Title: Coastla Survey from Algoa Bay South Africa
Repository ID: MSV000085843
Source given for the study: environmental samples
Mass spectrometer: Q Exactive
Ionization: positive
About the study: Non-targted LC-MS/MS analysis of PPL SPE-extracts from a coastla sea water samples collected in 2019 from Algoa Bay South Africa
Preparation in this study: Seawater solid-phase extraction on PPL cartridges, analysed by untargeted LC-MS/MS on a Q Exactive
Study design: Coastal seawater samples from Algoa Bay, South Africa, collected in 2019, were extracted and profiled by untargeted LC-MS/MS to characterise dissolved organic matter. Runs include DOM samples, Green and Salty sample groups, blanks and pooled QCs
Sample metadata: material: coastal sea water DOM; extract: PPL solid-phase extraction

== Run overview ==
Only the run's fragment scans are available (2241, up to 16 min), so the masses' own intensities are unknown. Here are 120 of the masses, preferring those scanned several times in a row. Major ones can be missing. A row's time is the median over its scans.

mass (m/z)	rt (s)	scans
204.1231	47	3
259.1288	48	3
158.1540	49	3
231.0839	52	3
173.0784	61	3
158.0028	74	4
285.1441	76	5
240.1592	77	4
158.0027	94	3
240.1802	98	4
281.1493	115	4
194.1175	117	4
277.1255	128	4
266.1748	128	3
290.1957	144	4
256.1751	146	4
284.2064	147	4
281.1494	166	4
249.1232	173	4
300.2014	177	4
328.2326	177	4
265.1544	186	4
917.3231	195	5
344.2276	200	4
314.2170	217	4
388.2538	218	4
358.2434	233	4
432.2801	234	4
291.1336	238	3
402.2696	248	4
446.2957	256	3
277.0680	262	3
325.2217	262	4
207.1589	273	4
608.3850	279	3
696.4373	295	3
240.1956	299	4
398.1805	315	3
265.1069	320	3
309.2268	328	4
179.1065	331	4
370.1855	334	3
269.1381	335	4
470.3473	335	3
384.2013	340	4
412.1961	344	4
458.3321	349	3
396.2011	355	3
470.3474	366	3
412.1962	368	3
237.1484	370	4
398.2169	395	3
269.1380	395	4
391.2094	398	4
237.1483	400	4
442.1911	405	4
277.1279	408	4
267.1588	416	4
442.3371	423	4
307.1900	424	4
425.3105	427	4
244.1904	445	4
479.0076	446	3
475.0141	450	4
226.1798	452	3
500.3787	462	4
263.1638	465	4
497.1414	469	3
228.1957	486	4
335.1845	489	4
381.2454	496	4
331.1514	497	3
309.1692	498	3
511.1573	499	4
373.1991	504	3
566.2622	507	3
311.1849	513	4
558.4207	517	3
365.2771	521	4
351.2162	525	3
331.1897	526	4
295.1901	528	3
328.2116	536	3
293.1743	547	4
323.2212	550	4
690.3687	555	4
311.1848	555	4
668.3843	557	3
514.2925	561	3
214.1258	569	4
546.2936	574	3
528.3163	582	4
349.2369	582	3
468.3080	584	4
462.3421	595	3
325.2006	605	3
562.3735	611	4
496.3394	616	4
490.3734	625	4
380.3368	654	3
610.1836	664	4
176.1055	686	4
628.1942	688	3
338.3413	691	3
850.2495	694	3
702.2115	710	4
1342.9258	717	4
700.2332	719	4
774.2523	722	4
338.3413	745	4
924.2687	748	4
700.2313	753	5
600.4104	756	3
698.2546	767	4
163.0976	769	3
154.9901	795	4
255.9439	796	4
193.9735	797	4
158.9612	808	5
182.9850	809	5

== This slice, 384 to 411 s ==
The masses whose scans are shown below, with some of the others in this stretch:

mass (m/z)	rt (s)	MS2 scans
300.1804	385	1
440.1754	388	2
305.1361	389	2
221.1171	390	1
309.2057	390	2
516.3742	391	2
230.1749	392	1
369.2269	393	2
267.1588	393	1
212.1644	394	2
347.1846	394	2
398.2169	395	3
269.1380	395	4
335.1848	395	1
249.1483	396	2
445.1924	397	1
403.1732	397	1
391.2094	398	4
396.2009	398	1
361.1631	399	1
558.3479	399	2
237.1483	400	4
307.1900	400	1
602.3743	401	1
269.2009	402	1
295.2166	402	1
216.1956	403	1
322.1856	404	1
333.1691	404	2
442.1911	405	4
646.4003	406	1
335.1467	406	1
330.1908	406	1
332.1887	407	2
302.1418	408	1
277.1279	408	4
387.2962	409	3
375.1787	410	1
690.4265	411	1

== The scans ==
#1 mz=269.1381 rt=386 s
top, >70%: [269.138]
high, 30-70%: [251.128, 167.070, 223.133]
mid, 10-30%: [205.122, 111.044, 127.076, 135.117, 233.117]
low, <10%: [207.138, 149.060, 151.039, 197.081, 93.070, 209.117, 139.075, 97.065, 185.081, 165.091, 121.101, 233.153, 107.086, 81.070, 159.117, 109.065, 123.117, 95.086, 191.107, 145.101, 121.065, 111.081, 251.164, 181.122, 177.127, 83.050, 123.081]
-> The ion is C14H21O5+.
Peak formulas, by exact mass:
81.070 = C6H9+
83.050 = C5H7O+
93.070 = C7H9+
95.086 = C7H11+
97.065 = C6H9O+
107.086 = C8H11+
109.065 = C7H9O+
111.044 = C6H7O2+
111.081 = C7H11O+
121.065 = C8H9O+
121.101 = C9H13+
123.081 = C8H11O+
123.117 = C9H15+
127.076 = C7H11O2+
135.117 = C10H15+
139.075 = C8H11O2+
145.101 = C11H13+
149.060 = C9H9O2+
151.039 = C8H7O3+
159.117 = C12H15+
165.091 = C10H13O2+
167.070 = C9H11O3+
177.127 = C12H17O+
181.122 = C11H17O2+
185.081 = C9H13O4+
191.107 = C12H15O2+
197.081 = C10H13O4+
205.122 = C13H17O2+
207.138 = C13H19O2+
223.133 = C13H19O3+
233.117 = C14H17O3+
251.128 = C14H19O4+
269.138 = precursor

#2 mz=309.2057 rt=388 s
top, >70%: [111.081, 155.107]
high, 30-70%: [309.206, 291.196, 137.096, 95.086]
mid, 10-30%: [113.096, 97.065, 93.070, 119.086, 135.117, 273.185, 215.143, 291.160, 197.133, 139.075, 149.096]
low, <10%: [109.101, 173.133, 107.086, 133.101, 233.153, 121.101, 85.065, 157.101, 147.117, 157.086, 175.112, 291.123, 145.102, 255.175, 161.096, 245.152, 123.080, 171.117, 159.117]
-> The ion is C18H29O4+.
Peak formulas, by exact mass:
85.065 = C5H9O+
93.070 = C7H9+
95.086 = C7H11+
97.065 = C6H9O+
107.086 = C8H11+
109.101 = C8H13+
111.081 = C7H11O+
113.096 = C7H13O+
119.086 = C9H11+
121.101 = C9H13+
123.080 = C8H11O+
133.101 = C10H13+
135.117 = C10H15+
137.096 = C9H13O+
139.075 = C8H11O2+
145.102 = C11H13+
147.117 = C11H15+
149.096 = C10H13O+
155.107 = C9H15O2+
157.086 = C8H13O3+
157.101 = C12H13+
159.117 = C12H15+
161.096 = C11H13O+
173.133 = C13H17+
175.112 = C12H15O+
197.133 = C15H17+
215.143 = C15H19O+
233.153 = C15H21O2+
255.175 = C18H23O+
273.185 = C18H25O2+
291.196 = C18H27O3+
309.206 = precursor

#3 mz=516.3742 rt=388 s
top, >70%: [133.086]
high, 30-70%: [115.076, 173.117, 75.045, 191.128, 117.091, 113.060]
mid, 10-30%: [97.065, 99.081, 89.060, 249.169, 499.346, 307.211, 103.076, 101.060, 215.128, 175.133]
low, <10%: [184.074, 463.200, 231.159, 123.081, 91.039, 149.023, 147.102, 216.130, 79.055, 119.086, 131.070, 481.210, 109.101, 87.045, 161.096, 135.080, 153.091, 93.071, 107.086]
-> Ion C24H54NO10+, likely [M+NH4]+ of C24H50O10; structure open.
Peak formulas, by exact mass:
75.045 = C3H7O2+
79.055 = C6H7+
87.045 = C4H7O2+
89.060 = C4H9O2+
91.039 = C3H7O3+
93.071 = C7H9+
97.065 = C6H9O+
99.081 = C6H11O+
101.060 = C5H9O2+
103.076 = C5H11O2+
107.086 = C8H11+
109.101 = C8H13+
113.060 = C6H9O2+
115.076 = C6H11O2+
117.091 = C6H13O2+
119.086 = C9H11+
123.081 = C8H11O+
131.070 = C6H11O3+
133.086 = C6H13O3+
135.080 = C9H11O+
147.102 = C7H15O3+
149.023 = C8H5O3+
153.091 = C9H13O2+
161.096 = C11H13O+
173.117 = C9H17O3+
175.133 = C9H19O3+
191.128 = C9H19O4+
215.128 = C11H19O4+
231.159 = C12H23O4+

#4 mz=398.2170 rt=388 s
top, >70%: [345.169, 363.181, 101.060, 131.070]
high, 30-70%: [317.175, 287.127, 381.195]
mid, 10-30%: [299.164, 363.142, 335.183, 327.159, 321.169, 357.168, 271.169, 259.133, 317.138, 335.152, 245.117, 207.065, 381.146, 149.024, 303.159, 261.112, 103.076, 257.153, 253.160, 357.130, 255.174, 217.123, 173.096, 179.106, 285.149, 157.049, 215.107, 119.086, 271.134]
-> Ion C20H32NO7+, likely [M+NH4]+ of C20H28O7; structure open.
Peak formulas, by exact mass:
101.060 = C5H9O2+
103.076 = C5H11O2+
119.086 = C9H11+
131.070 = C6H11O3+
149.024 = C8H5O3+
157.049 = C7H9O4+
173.096 = C12H13O+
179.106 = C11H15O2+
207.065 = C11H11O4+
215.107 = C14H15O2+
217.123 = C14H17O2+
253.160 = C18H21O+
255.174 = C18H23O+
271.134 = C17H19O3+
271.169 = C18H23O2+
285.149 = C18H21O3+
287.127 = C17H19O4+
299.164 = C19H23O3+
303.159 = C18H23O4+
317.138 = C18H21O5+
317.175 = C19H25O4+
327.159 = C20H23O4+
345.169 = C20H25O5+
363.181 = C20H27O6+

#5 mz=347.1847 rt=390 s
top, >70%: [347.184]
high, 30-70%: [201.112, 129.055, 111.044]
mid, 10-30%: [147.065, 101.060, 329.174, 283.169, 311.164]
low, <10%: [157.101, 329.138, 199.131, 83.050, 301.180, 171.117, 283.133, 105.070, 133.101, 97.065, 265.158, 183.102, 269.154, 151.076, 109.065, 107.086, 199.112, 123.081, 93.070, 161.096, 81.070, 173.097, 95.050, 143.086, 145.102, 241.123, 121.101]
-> The ion is C20H27O5+.
Peak formulas, by exact mass:
81.070 = C6H9+
83.050 = C5H7O+
93.070 = C7H9+
95.050 = C6H7O+
97.065 = C6H9O+
101.060 = C5H9O2+
105.070 = C8H9+
107.086 = C8H11+
109.065 = C7H9O+
111.044 = C6H7O2+
121.101 = C9H13+
123.081 = C8H11O+
129.055 = C6H9O3+
133.101 = C10H13+
143.086 = C11H11+
145.102 = C11H13+
147.065 = C6H11O4+
151.076 = C9H11O2+
157.101 = C12H13+
161.096 = C11H13O+
171.117 = C13H15+
173.097 = C12H13O+
183.102 = C10H15O3+
199.112 = C14H15O+
201.112 = C10H17O4+
241.123 = C16H17O2+
269.154 = C18H21O2+
283.133 = C18H19O3+
283.169 = C19H23O2+
301.180 = C19H25O3+
311.164 = C20H23O3+
329.174 = C20H25O4+
347.184 = precursor

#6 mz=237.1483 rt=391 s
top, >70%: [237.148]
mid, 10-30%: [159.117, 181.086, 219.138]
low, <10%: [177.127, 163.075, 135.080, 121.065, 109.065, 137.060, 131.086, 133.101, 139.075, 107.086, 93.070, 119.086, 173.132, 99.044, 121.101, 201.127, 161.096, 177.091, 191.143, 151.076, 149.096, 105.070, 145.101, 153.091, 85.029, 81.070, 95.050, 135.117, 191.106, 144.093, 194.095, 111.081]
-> Ion C14H21O3+, likely [M+H]+ of C14H20O3; structure open.
Peak formulas, by exact mass:
81.070 = C6H9+
85.029 = C4H5O2+
93.070 = C7H9+
95.050 = C6H7O+
99.044 = C5H7O2+
105.070 = C8H9+
107.086 = C8H11+
109.065 = C7H9O+
111.081 = C7H11O+
119.086 = C9H11+
121.065 = C8H9O+
121.101 = C9H13+
131.086 = C10H11+
133.101 = C10H13+
135.080 = C9H11O+
135.117 = C10H15+
137.060 = C8H9O2+
139.075 = C8H11O2+
145.101 = C11H13+
149.096 = C10H13O+
151.076 = C9H11O2+
153.091 = C9H13O2+
159.117 = C12H15+
161.096 = C11H13O+
163.075 = C10H11O2+
173.132 = C13H17+
177.091 = C11H13O2+
177.127 = C12H17O+
181.086 = C10H13O3+
191.143 = C13H19O+
201.127 = C14H17O+
219.138 = C14H19O2+
237.148 = precursor

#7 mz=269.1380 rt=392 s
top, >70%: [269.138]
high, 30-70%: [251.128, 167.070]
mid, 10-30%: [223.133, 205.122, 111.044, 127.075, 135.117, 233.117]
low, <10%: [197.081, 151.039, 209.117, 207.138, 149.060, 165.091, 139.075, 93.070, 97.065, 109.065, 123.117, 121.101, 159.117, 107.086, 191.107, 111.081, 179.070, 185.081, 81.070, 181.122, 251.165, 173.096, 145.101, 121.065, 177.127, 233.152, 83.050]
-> The ion is C14H21O5+.
Peak formulas, by exact mass:
81.070 = C6H9+
83.050 = C5H7O+
93.070 = C7H9+
97.065 = C6H9O+
107.086 = C8H11+
109.065 = C7H9O+
111.044 = C6H7O2+
111.081 = C7H11O+
121.065 = C8H9O+
121.101 = C9H13+
123.117 = C9H15+
127.075 = C7H11O2+
135.117 = C10H15+
139.075 = C8H11O2+
145.101 = C11H13+
149.060 = C9H9O2+
151.039 = C8H7O3+
159.117 = C12H15+
165.091 = C10H13O2+
167.070 = C9H11O3+
173.096 = C12H13O+
177.127 = C12H17O+
179.070 = C10H11O3+
181.122 = C11H17O2+
185.081 = C9H13O4+
191.107 = C12H15O2+
197.081 = C10H13O4+
205.122 = C13H17O2+
207.138 = C13H19O2+
223.133 = C13H19O3+
233.117 = C14H17O3+
251.128 = C14H19O4+
269.138 = precursor

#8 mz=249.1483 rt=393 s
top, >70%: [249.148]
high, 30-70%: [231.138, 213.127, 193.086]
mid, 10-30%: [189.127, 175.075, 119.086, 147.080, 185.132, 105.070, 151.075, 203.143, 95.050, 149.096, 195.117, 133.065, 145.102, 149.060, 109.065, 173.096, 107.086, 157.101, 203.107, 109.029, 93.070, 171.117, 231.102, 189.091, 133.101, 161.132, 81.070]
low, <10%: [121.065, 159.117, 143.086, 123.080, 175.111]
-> The ion is C15H21O3+.
Peak formulas, by exact mass:
81.070 = C6H9+
93.070 = C7H9+
95.050 = C6H7O+
105.070 = C8H9+
107.086 = C8H11+
109.029 = C6H5O2+
109.065 = C7H9O+
119.086 = C9H11+
121.065 = C8H9O+
123.080 = C8H11O+
133.065 = C9H9O+
133.101 = C10H13+
143.086 = C11H11+
145.102 = C11H13+
147.080 = C10H11O+
149.060 = C9H9O2+
149.096 = C10H13O+
151.075 = C9H11O2+
157.101 = C12H13+
159.117 = C12H15+
161.132 = C12H17+
171.117 = C13H15+
173.096 = C12H13O+
175.075 = C11H11O2+
175.111 = C12H15O+
185.132 = C14H17+
189.091 = C12H13O2+
189.127 = C13H17O+
193.086 = C11H13O3+
195.117 = C15H15+
203.107 = C13H15O2+
203.143 = C14H19O+
213.127 = C15H17O+
231.138 = C15H19O2+
249.148 = precursor

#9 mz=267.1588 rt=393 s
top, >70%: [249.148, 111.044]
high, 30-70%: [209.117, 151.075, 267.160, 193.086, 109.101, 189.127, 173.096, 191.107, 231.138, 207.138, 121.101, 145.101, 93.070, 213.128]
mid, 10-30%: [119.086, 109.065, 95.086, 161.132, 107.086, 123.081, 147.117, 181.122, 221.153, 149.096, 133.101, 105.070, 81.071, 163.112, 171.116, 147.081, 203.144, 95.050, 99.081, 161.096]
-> Ion C15H23O4+, likely [M+H]+ of C15H22O4; structure open.
Peak formulas, by exact mass:
81.071 = C6H9+
93.070 = C7H9+
95.050 = C6H7O+
95.086 = C7H11+
99.081 = C6H11O+
105.070 = C8H9+
107.086 = C8H11+
109.065 = C7H9O+
109.101 = C8H13+
111.044 = C6H7O2+
119.086 = C9H11+
121.101 = C9H13+
123.081 = C8H11O+
133.101 = C10H13+
145.101 = C11H13+
147.081 = C10H11O+
147.117 = C11H15+
149.096 = C10H13O+
151.075 = C9H11O2+
161.096 = C11H13O+
161.132 = C12H17+
163.112 = C11H15O+
171.116 = C13H15+
173.096 = C12H13O+
181.122 = C11H17O2+
189.127 = C13H17O+
191.107 = C12H15O2+
193.086 = C11H13O3+
203.144 = C14H19O+
207.138 = C13H19O2+
209.117 = C12H17O3+
213.128 = C15H17O+
221.153 = C14H21O2+
231.138 = C15H19O2+
249.148 = C15H21O3+
267.160 = precursor

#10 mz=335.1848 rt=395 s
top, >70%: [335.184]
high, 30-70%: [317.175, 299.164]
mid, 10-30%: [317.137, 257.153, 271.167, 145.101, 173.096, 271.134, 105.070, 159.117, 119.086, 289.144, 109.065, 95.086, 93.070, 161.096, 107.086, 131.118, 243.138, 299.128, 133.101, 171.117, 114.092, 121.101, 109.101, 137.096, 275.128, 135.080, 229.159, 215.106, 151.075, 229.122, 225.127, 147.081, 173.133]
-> The ion is C19H27O5+.
Peak formulas, by exact mass:
93.070 = C7H9+
95.086 = C7H11+
105.070 = C8H9+
107.086 = C8H11+
109.065 = C7H9O+
109.101 = C8H13+
119.086 = C9H11+
121.101 = C9H13+
133.101 = C10H13+
135.080 = C9H11O+
137.096 = C9H13O+
145.101 = C11H13+
147.081 = C10H11O+
151.075 = C9H11O2+
159.117 = C12H15+
161.096 = C11H13O+
171.117 = C13H15+
173.096 = C12H13O+
173.133 = C13H17+
225.127 = C16H17O+
229.122 = C15H17O2+
229.159 = C16H21O+
243.138 = C16H19O2+
257.153 = C17H21O2+
271.134 = C17H19O3+
275.128 = C16H19O4+
289.144 = C17H21O4+
299.164 = C19H23O3+
317.175 = C19H25O4+
335.184 = precursor

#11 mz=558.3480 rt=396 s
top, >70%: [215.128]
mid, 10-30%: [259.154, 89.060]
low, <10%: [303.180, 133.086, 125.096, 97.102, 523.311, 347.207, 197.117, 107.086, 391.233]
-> Ion C25H52NO12+, likely [M+NH4]+ of C25H48O12; structure open.
Chance of each structure for C25H48O12 [M+NH4]+:
O=C(O)CCCCCCCC(=O)OCCOCCOCCOCCOCCOCCOCCOCCO (in silico) 13%
O=C(CCCCCCCC(=O)OCCOCCOCCOCCO)OCCOCCOCCOCCO (in silico) 9%
other 78%
Peak formulas, by exact mass:
89.060 = C4H9O2+
97.102 = C7H13+
125.096 = C8H13O+
133.086 = C6H13O3+
215.128 = C11H19O4+
259.154 = C13H23O5+
303.180 = C15H27O6+
523.311 = C25H47O11+

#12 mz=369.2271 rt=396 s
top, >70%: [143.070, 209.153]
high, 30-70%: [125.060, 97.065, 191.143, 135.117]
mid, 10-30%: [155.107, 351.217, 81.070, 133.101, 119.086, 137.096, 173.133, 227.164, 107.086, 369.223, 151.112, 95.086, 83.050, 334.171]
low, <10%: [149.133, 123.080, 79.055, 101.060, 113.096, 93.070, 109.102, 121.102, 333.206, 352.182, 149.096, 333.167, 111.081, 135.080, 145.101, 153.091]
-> The ion is C20H33O6+.
Peak formulas, by exact mass:
79.055 = C6H7+
81.070 = C6H9+
83.050 = C5H7O+
93.070 = C7H9+
95.086 = C7H11+
97.065 = C6H9O+
101.060 = C5H9O2+
107.086 = C8H11+
109.102 = C8H13+
111.081 = C7H11O+
113.096 = C7H13O+
119.086 = C9H11+
121.102 = C9H13+
123.080 = C8H11O+
125.060 = C7H9O2+
133.101 = C10H13+
135.080 = C9H11O+
135.117 = C10H15+
137.096 = C9H13O+
143.070 = C7H11O3+
145.101 = C11H13+
149.096 = C10H13O+
149.133 = C11H17+
151.112 = C10H15O+
153.091 = C9H13O2+
155.107 = C9H15O2+
173.133 = C13H17+
191.143 = C13H19O+
209.153 = C13H21O2+
227.164 = C13H23O3+
333.206 = C20H29O4+
351.217 = C20H31O5+

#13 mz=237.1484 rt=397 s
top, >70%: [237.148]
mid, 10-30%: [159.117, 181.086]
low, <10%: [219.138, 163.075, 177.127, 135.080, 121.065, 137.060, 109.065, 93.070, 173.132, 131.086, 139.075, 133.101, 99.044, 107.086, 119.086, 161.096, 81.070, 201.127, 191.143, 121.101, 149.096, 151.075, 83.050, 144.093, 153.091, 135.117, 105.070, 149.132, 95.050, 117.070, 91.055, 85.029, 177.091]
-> Ion C14H21O3+, likely [M+H]+ of C14H20O3; structure open.
Peak formulas, by exact mass:
81.070 = C6H9+
83.050 = C5H7O+
85.029 = C4H5O2+
91.055 = C7H7+
93.070 = C7H9+
95.050 = C6H7O+
99.044 = C5H7O2+
105.070 = C8H9+
107.086 = C8H11+
109.065 = C7H9O+
117.070 = C9H9+
119.086 = C9H11+
121.065 = C8H9O+
121.101 = C9H13+
131.086 = C10H11+
133.101 = C10H13+
135.080 = C9H11O+
135.117 = C10H15+
137.060 = C8H9O2+
139.075 = C8H11O2+
149.096 = C10H13O+
149.132 = C11H17+
151.075 = C9H11O2+
153.091 = C9H13O2+
159.117 = C12H15+
161.096 = C11H13O+
163.075 = C10H11O2+
173.132 = C13H17+
177.091 = C11H13O2+
177.127 = C12H17O+
181.086 = C10H13O3+
191.143 = C13H19O+
201.127 = C14H17O+
219.138 = C14H19O2+
237.148 = precursor

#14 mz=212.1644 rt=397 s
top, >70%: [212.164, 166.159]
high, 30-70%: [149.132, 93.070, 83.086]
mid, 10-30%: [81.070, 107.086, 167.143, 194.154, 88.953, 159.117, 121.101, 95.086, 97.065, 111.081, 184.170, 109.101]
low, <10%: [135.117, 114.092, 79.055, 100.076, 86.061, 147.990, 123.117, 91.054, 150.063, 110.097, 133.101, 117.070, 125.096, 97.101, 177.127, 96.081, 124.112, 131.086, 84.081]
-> The ion is C12H22NO2+.
Peak formulas, by exact mass:
79.055 = C6H7+
81.070 = C6H9+
83.086 = C6H11+
84.081 = C5H10N+
86.061 = C4H8NO+
91.054 = C7H7+
93.070 = C7H9+
95.086 = C7H11+
96.081 = C6H10N+
97.065 = C6H9O+
97.101 = C7H13+
100.076 = C5H10NO+
107.086 = C8H11+
109.101 = C8H13+
110.097 = C7H12N+
111.081 = C7H11O+
114.092 = C6H12NO+
117.070 = C9H9+
121.101 = C9H13+
123.117 = C9H15+
124.112 = C8H14N+
125.096 = C8H13O+
131.086 = C10H11+
133.101 = C10H13+
135.117 = C10H15+
149.132 = C11H17+
159.117 = C12H15+
166.159 = C11H20N+
167.143 = C11H19O+
177.127 = C12H17O+
184.170 = C11H22NO+
194.154 = C12H20NO+
212.164 = precursor

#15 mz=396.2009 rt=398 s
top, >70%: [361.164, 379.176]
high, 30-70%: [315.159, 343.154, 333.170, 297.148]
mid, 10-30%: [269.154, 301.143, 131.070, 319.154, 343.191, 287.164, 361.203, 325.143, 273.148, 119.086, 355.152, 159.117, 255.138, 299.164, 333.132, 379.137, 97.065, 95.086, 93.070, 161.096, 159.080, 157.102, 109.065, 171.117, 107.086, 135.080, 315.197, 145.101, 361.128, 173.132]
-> Ion C20H30NO7+, likely [M+NH4]+ of C20H26O7; structure open.
Peak formulas, by exact mass:
93.070 = C7H9+
95.086 = C7H11+
97.065 = C6H9O+
107.086 = C8H11+
109.065 = C7H9O+
119.086 = C9H11+
131.070 = C6H11O3+
135.080 = C9H11O+
145.101 = C11H13+
157.102 = C12H13+
159.080 = C11H11O+
159.117 = C12H15+
161.096 = C11H13O+
171.117 = C13H15+
173.132 = C13H17+
255.138 = C17H19O2+
269.154 = C18H21O2+
273.148 = C17H21O3+
287.164 = C18H23O3+
297.148 = C19H21O3+
299.164 = C19H23O3+
301.143 = C18H21O4+
315.159 = C19H23O4+
319.154 = C18H23O5+
333.170 = C19H25O5+
343.154 = C20H23O5+
361.164 = C20H25O6+
379.176 = C20H27O7+

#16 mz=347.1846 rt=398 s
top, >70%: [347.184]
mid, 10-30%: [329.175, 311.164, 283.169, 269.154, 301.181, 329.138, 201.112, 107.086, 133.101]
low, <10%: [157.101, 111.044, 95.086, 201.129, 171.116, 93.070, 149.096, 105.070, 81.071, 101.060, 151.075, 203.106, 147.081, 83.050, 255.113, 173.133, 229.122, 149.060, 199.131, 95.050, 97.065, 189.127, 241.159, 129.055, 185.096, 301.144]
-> The ion is C20H27O5+.
Peak formulas, by exact mass:
81.071 = C6H9+
83.050 = C5H7O+
93.070 = C7H9+
95.050 = C6H7O+
95.086 = C7H11+
97.065 = C6H9O+
101.060 = C5H9O2+
105.070 = C8H9+
107.086 = C8H11+
111.044 = C6H7O2+
129.055 = C6H9O3+
133.101 = C10H13+
147.081 = C10H11O+
149.060 = C9H9O2+
149.096 = C10H13O+
151.075 = C9H11O2+
157.101 = C12H13+
171.116 = C13H15+
173.133 = C13H17+
185.096 = C13H13O+
189.127 = C13H17O+
201.112 = C10H17O4+
229.122 = C15H17O2+
241.159 = C17H21O+
269.154 = C18H21O2+
283.169 = C19H23O2+
301.144 = C18H21O4+
301.181 = C19H25O3+
311.164 = C20H23O3+
329.175 = C20H25O4+
347.184 = precursor

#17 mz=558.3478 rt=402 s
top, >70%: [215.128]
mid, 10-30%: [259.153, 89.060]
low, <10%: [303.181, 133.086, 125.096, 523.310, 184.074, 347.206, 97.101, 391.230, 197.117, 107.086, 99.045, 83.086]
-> Ion C25H52NO12+, likely [M+NH4]+ of C25H48O12; structure open.
Chance of each structure for C25H48O12 [M+NH4]+:
O=C(O)CCCCCCCC(=O)OCCOCCOCCOCCOCCOCCOCCOCCO (in silico) 13%
O=C(CCCCCCCC(=O)OCCOCCOCCOCCO)OCCOCCOCCOCCO (in silico) 9%
other 78%
Peak formulas, by exact mass:
89.060 = C4H9O2+
125.096 = C8H13O+
133.086 = C6H13O3+
215.128 = C11H19O4+
303.181 = C15H27O6+

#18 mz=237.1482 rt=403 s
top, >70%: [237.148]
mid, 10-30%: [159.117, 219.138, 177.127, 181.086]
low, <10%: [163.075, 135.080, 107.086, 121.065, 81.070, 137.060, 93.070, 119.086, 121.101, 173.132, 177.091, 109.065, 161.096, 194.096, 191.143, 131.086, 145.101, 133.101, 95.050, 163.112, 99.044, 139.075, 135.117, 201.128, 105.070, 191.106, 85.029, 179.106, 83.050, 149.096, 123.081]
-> Ion C14H21O3+, likely [M+H]+ of C14H20O3; structure open.
Peak formulas, by exact mass:
81.070 = C6H9+
83.050 = C5H7O+
85.029 = C4H5O2+
93.070 = C7H9+
95.050 = C6H7O+
99.044 = C5H7O2+
105.070 = C8H9+
107.086 = C8H11+
109.065 = C7H9O+
119.086 = C9H11+
121.065 = C8H9O+
121.101 = C9H13+
123.081 = C8H11O+
131.086 = C10H11+
133.101 = C10H13+
135.080 = C9H11O+
135.117 = C10H15+
137.060 = C8H9O2+
139.075 = C8H11O2+
145.101 = C11H13+
149.096 = C10H13O+
159.117 = C12H15+
161.096 = C11H13O+
163.075 = C10H11O2+
163.112 = C11H15O+
173.132 = C13H17+
177.091 = C11H13O2+
177.127 = C12H17O+
179.106 = C11H15O2+
181.086 = C10H13O3+
191.143 = C13H19O+
201.128 = C14H17O+
219.138 = C14H19O2+
237.148 = precursor

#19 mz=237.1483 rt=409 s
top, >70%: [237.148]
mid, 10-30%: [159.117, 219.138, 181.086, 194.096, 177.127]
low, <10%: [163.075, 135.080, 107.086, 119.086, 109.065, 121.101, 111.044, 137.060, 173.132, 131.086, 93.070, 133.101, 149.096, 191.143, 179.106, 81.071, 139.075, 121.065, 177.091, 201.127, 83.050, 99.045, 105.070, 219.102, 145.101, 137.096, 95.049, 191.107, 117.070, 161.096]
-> Ion C14H21O3+, likely [M+H]+ of C14H20O3; structure open.
Peak formulas, by exact mass:
81.071 = C6H9+
83.050 = C5H7O+
93.070 = C7H9+
95.049 = C6H7O+
99.045 = C5H7O2+
105.070 = C8H9+
107.086 = C8H11+
109.065 = C7H9O+
111.044 = C6H7O2+
117.070 = C9H9+
119.086 = C9H11+
121.065 = C8H9O+
121.101 = C9H13+
131.086 = C10H11+
133.101 = C10H13+
135.080 = C9H11O+
137.060 = C8H9O2+
137.096 = C9H13O+
139.075 = C8H11O2+
145.101 = C11H13+
149.096 = C10H13O+
159.117 = C12H15+
161.096 = C11H13O+
163.075 = C10H11O2+
173.132 = C13H17+
177.091 = C11H13O2+
177.127 = C12H17O+
179.106 = C11H15O2+
181.086 = C10H13O3+
191.107 = C12H15O2+
191.143 = C13H19O+
201.127 = C14H17O+
219.138 = C14H19O2+
237.148 = precursor

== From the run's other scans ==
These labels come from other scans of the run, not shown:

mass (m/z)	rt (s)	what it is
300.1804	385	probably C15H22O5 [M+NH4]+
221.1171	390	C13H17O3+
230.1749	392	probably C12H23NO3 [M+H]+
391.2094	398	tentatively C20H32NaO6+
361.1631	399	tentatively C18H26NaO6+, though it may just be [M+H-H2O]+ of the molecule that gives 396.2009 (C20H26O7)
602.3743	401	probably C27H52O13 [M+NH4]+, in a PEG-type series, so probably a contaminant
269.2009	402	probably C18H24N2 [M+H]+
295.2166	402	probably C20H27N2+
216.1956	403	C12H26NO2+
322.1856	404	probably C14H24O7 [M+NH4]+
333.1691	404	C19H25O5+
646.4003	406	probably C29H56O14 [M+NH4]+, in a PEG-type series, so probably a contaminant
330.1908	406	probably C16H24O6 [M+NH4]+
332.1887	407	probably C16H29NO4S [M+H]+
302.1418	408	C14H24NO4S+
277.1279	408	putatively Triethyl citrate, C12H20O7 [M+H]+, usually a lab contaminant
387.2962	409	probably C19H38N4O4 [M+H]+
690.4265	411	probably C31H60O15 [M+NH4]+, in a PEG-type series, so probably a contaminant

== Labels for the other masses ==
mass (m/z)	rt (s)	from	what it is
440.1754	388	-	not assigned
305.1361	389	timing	probably [M+Na]+ of the molecule that gives 300.1804 (C15H22O5)
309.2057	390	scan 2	C18H29O4+
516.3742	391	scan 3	probably C24H50O10 [M+NH4]+
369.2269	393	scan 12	C20H33O6+
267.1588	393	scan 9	probably C15H22O4 [M+H]+
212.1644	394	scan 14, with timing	probably [M+H-H2O]+ of the molecule that gives 230.1749 (C12H23NO3)
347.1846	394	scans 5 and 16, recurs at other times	C20H27O5+ (perhaps background, or a peak's tail)
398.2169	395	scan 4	probably C20H28O7 [M+NH4]+
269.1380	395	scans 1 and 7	C14H21O5+
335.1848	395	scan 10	C19H27O5+
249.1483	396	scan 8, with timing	probably [M+H-H2O]+ of the molecule that gives 267.1588 (C15H22O4)
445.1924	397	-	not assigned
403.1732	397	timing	probably [M+Na]+ of the molecule that gives 398.2169 (C20H28O7)
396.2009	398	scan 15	probably C20H26O7 [M+NH4]+
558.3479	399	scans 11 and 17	probably C25H48O12 [M+NH4]+, in a PEG-type series, so probably a contaminant
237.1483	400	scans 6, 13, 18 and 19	probably C14H20O3 [M+H]+
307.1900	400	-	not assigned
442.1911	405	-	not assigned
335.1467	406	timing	probably [M+Na]+ of the molecule that gives 330.1908 (C16H24O6)
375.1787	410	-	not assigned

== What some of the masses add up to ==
- At 385 s, 2 masses probably come from one molecule, C15H22O5: 300.1804 [M+NH4]+ and 305.1361 [M+Na]+.
- At 392 s, 2 masses probably come from one molecule, C12H23NO3: 230.1749 [M+H]+ and 212.1644 [M+H-H2O]+.
- At 393 s, 2 masses probably come from one molecule, C15H22O4: 267.1588 [M+H]+ and 249.1483 [M+H-H2O]+.
- At 395 s, 2 masses probably come from one molecule, C20H28O7: 398.2169 [M+NH4]+ and 403.1732 [M+Na]+.
- At 406 s, 2 masses probably come from one molecule, C16H24O6: 330.1908 [M+NH4]+ and 335.1467 [M+Na]+.